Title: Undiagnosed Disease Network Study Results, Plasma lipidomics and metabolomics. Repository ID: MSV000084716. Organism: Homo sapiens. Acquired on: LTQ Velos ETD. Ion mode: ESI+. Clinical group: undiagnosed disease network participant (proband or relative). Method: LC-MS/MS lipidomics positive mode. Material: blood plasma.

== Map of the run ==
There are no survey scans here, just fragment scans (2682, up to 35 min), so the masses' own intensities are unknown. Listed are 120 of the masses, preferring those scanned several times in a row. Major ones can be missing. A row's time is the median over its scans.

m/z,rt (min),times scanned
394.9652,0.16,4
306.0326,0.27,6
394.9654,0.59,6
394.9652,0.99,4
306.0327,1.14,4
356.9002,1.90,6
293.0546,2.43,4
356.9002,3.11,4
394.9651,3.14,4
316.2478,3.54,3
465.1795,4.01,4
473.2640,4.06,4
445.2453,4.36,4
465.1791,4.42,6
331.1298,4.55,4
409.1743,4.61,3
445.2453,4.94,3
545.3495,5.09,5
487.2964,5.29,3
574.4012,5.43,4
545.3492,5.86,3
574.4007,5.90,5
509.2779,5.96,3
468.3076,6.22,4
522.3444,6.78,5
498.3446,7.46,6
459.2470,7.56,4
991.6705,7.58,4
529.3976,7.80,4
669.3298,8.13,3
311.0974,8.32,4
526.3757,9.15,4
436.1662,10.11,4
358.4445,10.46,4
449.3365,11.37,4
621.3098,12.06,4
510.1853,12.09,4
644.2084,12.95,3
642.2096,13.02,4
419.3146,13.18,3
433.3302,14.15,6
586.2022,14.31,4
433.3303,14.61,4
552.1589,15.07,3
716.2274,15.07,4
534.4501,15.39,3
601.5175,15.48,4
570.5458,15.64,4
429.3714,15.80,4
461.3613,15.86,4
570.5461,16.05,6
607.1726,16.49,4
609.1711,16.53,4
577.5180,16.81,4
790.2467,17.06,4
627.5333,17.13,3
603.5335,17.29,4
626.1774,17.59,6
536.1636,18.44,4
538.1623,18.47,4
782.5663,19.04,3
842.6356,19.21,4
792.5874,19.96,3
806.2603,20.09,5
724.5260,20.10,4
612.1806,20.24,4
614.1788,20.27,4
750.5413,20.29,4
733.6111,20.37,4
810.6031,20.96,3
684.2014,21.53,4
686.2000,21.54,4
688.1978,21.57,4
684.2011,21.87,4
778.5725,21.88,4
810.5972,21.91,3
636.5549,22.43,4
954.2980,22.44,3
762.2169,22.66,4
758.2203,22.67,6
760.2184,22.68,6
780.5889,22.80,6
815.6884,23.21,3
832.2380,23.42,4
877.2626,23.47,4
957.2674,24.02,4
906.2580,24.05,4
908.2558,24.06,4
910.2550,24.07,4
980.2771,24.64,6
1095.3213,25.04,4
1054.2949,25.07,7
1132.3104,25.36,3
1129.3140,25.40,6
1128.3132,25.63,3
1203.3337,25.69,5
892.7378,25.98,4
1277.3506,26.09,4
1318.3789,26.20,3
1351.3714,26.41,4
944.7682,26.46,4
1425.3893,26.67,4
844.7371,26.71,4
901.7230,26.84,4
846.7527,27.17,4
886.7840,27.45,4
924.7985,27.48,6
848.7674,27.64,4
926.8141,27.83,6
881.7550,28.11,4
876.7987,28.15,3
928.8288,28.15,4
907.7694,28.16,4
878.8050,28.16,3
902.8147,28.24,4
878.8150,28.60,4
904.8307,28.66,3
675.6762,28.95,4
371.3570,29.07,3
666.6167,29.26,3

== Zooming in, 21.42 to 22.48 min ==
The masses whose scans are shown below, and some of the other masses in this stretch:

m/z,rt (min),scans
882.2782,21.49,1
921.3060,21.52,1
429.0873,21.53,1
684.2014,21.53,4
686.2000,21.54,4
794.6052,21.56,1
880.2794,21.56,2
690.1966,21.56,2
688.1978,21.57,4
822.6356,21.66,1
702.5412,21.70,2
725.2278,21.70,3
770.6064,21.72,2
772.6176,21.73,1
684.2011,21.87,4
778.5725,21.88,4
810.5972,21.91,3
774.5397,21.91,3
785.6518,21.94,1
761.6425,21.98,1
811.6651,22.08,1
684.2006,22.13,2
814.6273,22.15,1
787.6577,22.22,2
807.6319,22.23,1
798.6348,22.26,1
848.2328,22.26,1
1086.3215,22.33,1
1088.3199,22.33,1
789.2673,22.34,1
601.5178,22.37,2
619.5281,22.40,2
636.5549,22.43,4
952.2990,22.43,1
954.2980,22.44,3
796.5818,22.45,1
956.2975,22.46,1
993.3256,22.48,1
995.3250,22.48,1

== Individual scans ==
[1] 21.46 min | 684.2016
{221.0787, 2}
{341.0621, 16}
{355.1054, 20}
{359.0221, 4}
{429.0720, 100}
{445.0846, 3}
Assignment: Reads as siloxane background ion. This scan alone may not settle the call. Estimated probability 0.93.

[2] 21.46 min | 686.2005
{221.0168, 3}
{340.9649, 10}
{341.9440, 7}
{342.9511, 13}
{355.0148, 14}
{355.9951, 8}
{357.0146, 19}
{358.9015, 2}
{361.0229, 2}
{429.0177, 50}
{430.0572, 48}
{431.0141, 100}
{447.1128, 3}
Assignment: Reads as siloxane background ion. This scan alone may not settle the call. Estimated probability 0.93.

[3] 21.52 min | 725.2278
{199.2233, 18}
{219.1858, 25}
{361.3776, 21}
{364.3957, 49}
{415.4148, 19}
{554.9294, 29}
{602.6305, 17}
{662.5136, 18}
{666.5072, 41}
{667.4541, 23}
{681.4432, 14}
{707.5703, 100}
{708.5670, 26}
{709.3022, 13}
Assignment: Best ion formula, uncertain: C33H41O18+. This scan alone may not settle the call. Some main peaks are unassigned, so the spectrum may be mixed.

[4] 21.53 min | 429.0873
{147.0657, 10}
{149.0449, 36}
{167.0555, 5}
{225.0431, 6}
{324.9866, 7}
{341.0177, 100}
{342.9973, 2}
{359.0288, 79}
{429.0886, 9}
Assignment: Reads as siloxane background ion. Estimated probability 0.95.

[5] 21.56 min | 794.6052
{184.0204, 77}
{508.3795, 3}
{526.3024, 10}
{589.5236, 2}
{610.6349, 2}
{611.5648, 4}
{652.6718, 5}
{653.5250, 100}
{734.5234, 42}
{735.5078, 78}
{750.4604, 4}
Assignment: Best ion formula, uncertain: C46H85NO7P+. This scan alone may not settle the call. Some main peaks are unassigned, so the spectrum may be mixed.

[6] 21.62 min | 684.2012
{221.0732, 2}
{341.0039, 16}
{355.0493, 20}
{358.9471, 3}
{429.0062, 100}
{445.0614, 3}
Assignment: Reads as siloxane background ion. This scan alone may not settle the call. Estimated probability 0.93.

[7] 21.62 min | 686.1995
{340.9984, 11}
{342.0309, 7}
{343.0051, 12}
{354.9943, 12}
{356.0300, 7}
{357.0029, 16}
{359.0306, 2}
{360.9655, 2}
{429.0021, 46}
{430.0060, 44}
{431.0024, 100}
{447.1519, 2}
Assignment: Reads as siloxane background ion. This scan alone may not settle the call. Estimated probability 0.93.

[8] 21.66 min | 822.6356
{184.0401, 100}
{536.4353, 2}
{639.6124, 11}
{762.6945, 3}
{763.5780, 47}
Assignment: Tentatively the lipid PC O-40:5 (C48H88NO7P, [M+H]+). This scan alone may not settle the call. Estimated probability 0.52.
Assigned peaks:
  184.0401 = C11H6NO2+

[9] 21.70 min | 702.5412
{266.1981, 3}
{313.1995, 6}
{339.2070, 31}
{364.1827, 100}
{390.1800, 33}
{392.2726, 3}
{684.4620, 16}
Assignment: The ion is C39H77NO7P+. This scan alone may not settle the call.

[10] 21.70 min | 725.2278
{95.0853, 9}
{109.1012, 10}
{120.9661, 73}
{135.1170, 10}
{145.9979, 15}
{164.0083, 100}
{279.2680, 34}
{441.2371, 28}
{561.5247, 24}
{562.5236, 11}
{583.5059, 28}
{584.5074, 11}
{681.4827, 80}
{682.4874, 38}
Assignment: Best ion formula, uncertain: C33H41O18+. This scan alone may not settle the call. Some main peaks are unassigned, so the spectrum may be mixed.

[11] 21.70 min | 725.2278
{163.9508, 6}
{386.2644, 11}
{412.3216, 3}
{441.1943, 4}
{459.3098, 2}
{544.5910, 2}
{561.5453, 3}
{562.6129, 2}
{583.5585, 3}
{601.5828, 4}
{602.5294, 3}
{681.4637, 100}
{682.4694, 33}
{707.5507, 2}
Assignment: Best ion formula, uncertain: C33H41O18+. This scan alone may not settle the call. Some main peaks are unassigned, so the spectrum may be mixed.

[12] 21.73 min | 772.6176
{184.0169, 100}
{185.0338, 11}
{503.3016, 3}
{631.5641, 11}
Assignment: Best ion formula, uncertain: C44H87NO7P+. This scan alone may not settle the call.

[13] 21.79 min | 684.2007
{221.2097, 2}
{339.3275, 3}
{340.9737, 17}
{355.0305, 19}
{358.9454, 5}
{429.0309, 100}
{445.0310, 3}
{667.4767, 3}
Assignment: Reads as siloxane background ion. This scan alone may not settle the call. Estimated probability 0.93.

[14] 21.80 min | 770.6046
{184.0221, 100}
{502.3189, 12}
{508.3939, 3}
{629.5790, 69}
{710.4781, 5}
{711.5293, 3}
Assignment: Best ion formula, uncertain: C44H85NO7P+. Some main peaks are unassigned, so the spectrum may be mixed.

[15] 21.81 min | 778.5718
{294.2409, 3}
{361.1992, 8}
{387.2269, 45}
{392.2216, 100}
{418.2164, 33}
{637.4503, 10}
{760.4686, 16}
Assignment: The ion is C45H81NO7P+. This scan alone may not settle the call.

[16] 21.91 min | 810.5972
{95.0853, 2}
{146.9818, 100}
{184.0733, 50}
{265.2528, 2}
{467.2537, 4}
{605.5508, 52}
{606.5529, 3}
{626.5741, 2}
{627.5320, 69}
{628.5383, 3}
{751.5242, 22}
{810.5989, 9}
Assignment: The ion is C44H86NNaO8P+. This scan alone may not settle the call. Estimated probability 0.91.
Assigned peaks:
  810.5989 = precursor
  751.5242 = C41H77NaO8P+ (C3H9N lost)
  605.5508 = C39H73O4+
  467.2537 = C23H41NaO6P+
  146.9818 = C2H5NaO4P+

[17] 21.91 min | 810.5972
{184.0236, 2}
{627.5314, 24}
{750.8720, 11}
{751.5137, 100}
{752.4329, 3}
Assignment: Best ion formula, uncertain: C44H86NNaO8P+. This scan alone may not settle the call.

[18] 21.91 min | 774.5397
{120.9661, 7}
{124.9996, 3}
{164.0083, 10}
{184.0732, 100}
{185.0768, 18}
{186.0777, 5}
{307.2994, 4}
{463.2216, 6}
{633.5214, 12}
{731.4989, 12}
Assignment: Best ion formula, uncertain: C43H78NNaO7P+. This scan alone may not settle the call. Estimated probability 0.71.
Assigned peaks:
  731.4989 = C41H73NaO7P+ (C2H5N lost)
  463.2216 = C23H37NaO6P+
  307.2994 = C21H39O+
  164.0083 = C2H8NNaO4P+

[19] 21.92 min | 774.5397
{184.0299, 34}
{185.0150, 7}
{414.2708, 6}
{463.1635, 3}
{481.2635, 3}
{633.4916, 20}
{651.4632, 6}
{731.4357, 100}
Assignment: Best ion formula, uncertain: C43H78NNaO7P+. This scan alone may not settle the call. Some main peaks are unassigned, so the spectrum may be mixed.

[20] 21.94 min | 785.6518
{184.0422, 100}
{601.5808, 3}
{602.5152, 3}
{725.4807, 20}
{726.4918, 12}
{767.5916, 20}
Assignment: Best ion formula, uncertain: C45H90N2O6P+.

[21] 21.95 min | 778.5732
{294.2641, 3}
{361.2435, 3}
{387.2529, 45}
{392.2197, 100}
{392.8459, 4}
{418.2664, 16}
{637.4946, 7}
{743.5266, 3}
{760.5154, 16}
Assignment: The ion is C45H81NO7P+. Estimated probability 0.95. Likely class: Glycerophospholipids. This scan alone may not settle the call.
Assigned peaks:
  637.4946 = C38H70O5P+
  392.2197 = C18H35NO6P+
  387.2529 = C24H35O4+

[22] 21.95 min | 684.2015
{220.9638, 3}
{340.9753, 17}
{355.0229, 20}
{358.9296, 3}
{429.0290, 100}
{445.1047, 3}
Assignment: Reads as siloxane background ion. This scan alone may not settle the call. Estimated probability 0.93.

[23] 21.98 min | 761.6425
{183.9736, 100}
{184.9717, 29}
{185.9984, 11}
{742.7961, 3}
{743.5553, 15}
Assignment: Best ion formula, uncertain: C43H88N2O6P+. The selected precursor is its M+2 isotope peak.

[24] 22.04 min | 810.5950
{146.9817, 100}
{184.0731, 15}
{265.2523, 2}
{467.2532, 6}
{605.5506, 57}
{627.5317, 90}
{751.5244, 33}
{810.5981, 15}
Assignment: The ion is C44H86NNaO8P+. This scan alone may not settle the call. Estimated probability 0.91.
Assigned peaks:
  810.5981 = precursor
  751.5244 = C41H77NaO8P+ (C3H9N lost)
  605.5506 = C39H73O4+
  467.2532 = C23H41NaO6P+
  146.9817 = C2H5NaO4P+

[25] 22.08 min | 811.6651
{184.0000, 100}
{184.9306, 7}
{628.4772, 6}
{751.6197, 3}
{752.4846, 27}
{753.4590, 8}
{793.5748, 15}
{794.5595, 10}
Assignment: Probably SM 42:3;O2, C47H91N2O6P, as [M+H]+. This scan alone may not settle the call. Estimated probability 0.74.
Assigned peaks:
  184.0000 = C3H7NO6P+

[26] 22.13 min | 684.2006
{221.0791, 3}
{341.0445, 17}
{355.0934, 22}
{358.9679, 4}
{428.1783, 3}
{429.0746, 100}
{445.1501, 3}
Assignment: Reads as siloxane background ion. This scan alone may not settle the call. Estimated probability 0.93.

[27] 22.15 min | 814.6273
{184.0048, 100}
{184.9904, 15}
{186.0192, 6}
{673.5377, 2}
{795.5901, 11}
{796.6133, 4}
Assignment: Best ion formula, uncertain: C46H89NO8P+. This scan alone may not settle the call. Some main peaks are unassigned, so the spectrum may be mixed.

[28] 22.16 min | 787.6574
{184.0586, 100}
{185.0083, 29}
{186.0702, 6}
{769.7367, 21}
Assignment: Best ion formula, uncertain: C45H90N2O6P+. The selected precursor is its M+2 isotope peak.

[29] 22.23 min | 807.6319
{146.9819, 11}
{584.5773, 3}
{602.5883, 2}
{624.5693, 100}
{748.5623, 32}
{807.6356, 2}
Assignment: Tentatively the lipid SM 40:2;O2 (C45H89N2O6P, [M+Na]+). Estimated probability 0.51.
Assigned peaks:
  807.6356 = precursor
  748.5623 = C42H80NNaO6P+ (C3H9N lost)
  146.9819 = C2H5NaO4P+

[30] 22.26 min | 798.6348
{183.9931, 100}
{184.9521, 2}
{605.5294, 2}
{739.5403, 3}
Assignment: Best ion formula, uncertain: C46H89NO7P+. This scan alone may not settle the call.

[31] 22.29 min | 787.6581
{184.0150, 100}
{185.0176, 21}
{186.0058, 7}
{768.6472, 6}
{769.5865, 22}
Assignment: Tentatively the lipid SM 40:2;O2 (C45H89N2O6P, [M+H]+). The selected precursor is its M+2 isotope peak. Estimated probability 0.55.

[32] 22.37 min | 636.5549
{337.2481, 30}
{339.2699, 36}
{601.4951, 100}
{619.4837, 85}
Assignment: Best ion formula, uncertain: C39H74NO5+. Some main peaks are unassigned, so the spectrum may be mixed.

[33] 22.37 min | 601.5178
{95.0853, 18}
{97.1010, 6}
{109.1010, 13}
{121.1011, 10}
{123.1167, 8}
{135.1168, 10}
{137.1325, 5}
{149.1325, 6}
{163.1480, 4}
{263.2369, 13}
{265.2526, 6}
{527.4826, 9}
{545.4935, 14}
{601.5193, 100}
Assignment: Best ion formula, uncertain: C39H69O4+. Estimated probability 0.85.
Assigned peaks:
  601.5193 = precursor
  545.4935 = C36H65O3+ (C3H4O lost)
  527.4826 = C36H63O2+ (C3H6O2 lost)
  265.2526 = C18H33O+
  263.2369 = C18H31O+
  163.1480 = C12H19+
  149.1325 = C11H17+
  137.1325 = C10H17+
  135.1168 = C10H15+
  123.1167 = C9H15+
  121.1011 = C9H13+
  109.1010 = C8H13+
  97.1010 = C7H13+
  95.0853 = C7H11+

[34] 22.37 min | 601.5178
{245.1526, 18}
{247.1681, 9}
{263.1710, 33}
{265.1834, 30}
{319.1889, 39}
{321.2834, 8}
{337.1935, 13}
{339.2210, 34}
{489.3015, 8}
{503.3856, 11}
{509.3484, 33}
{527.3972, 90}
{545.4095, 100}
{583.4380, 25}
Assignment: Best ion formula, uncertain: C39H69O4+. This scan alone may not settle the call. Some main peaks are unassigned, so the spectrum may be mixed.

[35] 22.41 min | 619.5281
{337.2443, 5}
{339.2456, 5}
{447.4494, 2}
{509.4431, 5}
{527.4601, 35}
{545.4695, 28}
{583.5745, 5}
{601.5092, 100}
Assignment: Best ion formula, uncertain: C39H71O5+. This scan alone may not settle the call.

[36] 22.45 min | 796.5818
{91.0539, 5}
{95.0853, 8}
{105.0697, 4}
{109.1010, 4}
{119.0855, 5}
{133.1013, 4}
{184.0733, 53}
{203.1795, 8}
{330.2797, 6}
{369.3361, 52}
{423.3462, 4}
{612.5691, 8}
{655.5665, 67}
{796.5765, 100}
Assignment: Losses from the precursor: C2H8NO4P to 655.5665. By mass alone: 133.1013 C10H13+, 119.0855 C9H11+, 109.1010 C8H13+, 105.0697 C8H9+, 95.0853 C7H11+, 91.0539 C7H7+. Formula: undetermined. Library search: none.

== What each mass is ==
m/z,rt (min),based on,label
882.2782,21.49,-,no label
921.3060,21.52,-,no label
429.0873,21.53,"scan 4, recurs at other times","probably a siloxane background ion (perhaps background, or a peak's tail)"
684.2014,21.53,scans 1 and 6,probably a siloxane background ion
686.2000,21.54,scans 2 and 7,probably a siloxane background ion
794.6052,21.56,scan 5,tentatively C46H85NO7P+ (the spectrum may be mixed)
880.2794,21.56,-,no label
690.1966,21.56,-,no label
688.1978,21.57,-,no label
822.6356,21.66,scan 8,"tentatively PC O-40:5, C48H88NO7P [M+H]+"
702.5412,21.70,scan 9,probably C39H77NO7P+
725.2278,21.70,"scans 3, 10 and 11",tentatively C33H41O18+ (the spectrum may be mixed)
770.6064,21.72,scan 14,tentatively C44H85NO7P+ (the spectrum may be mixed)
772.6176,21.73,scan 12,tentatively C44H87NO7P+
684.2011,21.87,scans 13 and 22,probably a siloxane background ion
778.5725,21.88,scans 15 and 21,probably C45H81NO7P+
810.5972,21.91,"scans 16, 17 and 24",probably C44H86NNaO8P+
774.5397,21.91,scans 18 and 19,tentatively C43H78NNaO7P+
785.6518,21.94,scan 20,tentatively C45H90N2O6P+
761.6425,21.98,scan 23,perhaps an isotope peak of C43H88N2O6P+
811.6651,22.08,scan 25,"likely SM 42:3;O2, C47H91N2O6P [M+H]+"
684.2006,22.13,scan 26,probably a siloxane background ion
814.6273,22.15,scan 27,tentatively C46H89NO8P+ (the spectrum may be mixed)
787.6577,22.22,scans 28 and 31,perhaps an isotope peak of C45H90N2O6P+
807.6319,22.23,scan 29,"tentatively SM 40:2;O2, C45H89N2O6P [M+Na]+"
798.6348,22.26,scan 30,tentatively C46H89NO7P+
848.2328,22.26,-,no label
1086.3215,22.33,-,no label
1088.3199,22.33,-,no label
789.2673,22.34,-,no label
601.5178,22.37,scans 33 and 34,tentatively C39H69O4+
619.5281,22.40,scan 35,tentatively C39H71O5+
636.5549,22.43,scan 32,tentatively C39H74NO5+ (the spectrum may be mixed)
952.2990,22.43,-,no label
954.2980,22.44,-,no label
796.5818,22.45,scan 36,no label
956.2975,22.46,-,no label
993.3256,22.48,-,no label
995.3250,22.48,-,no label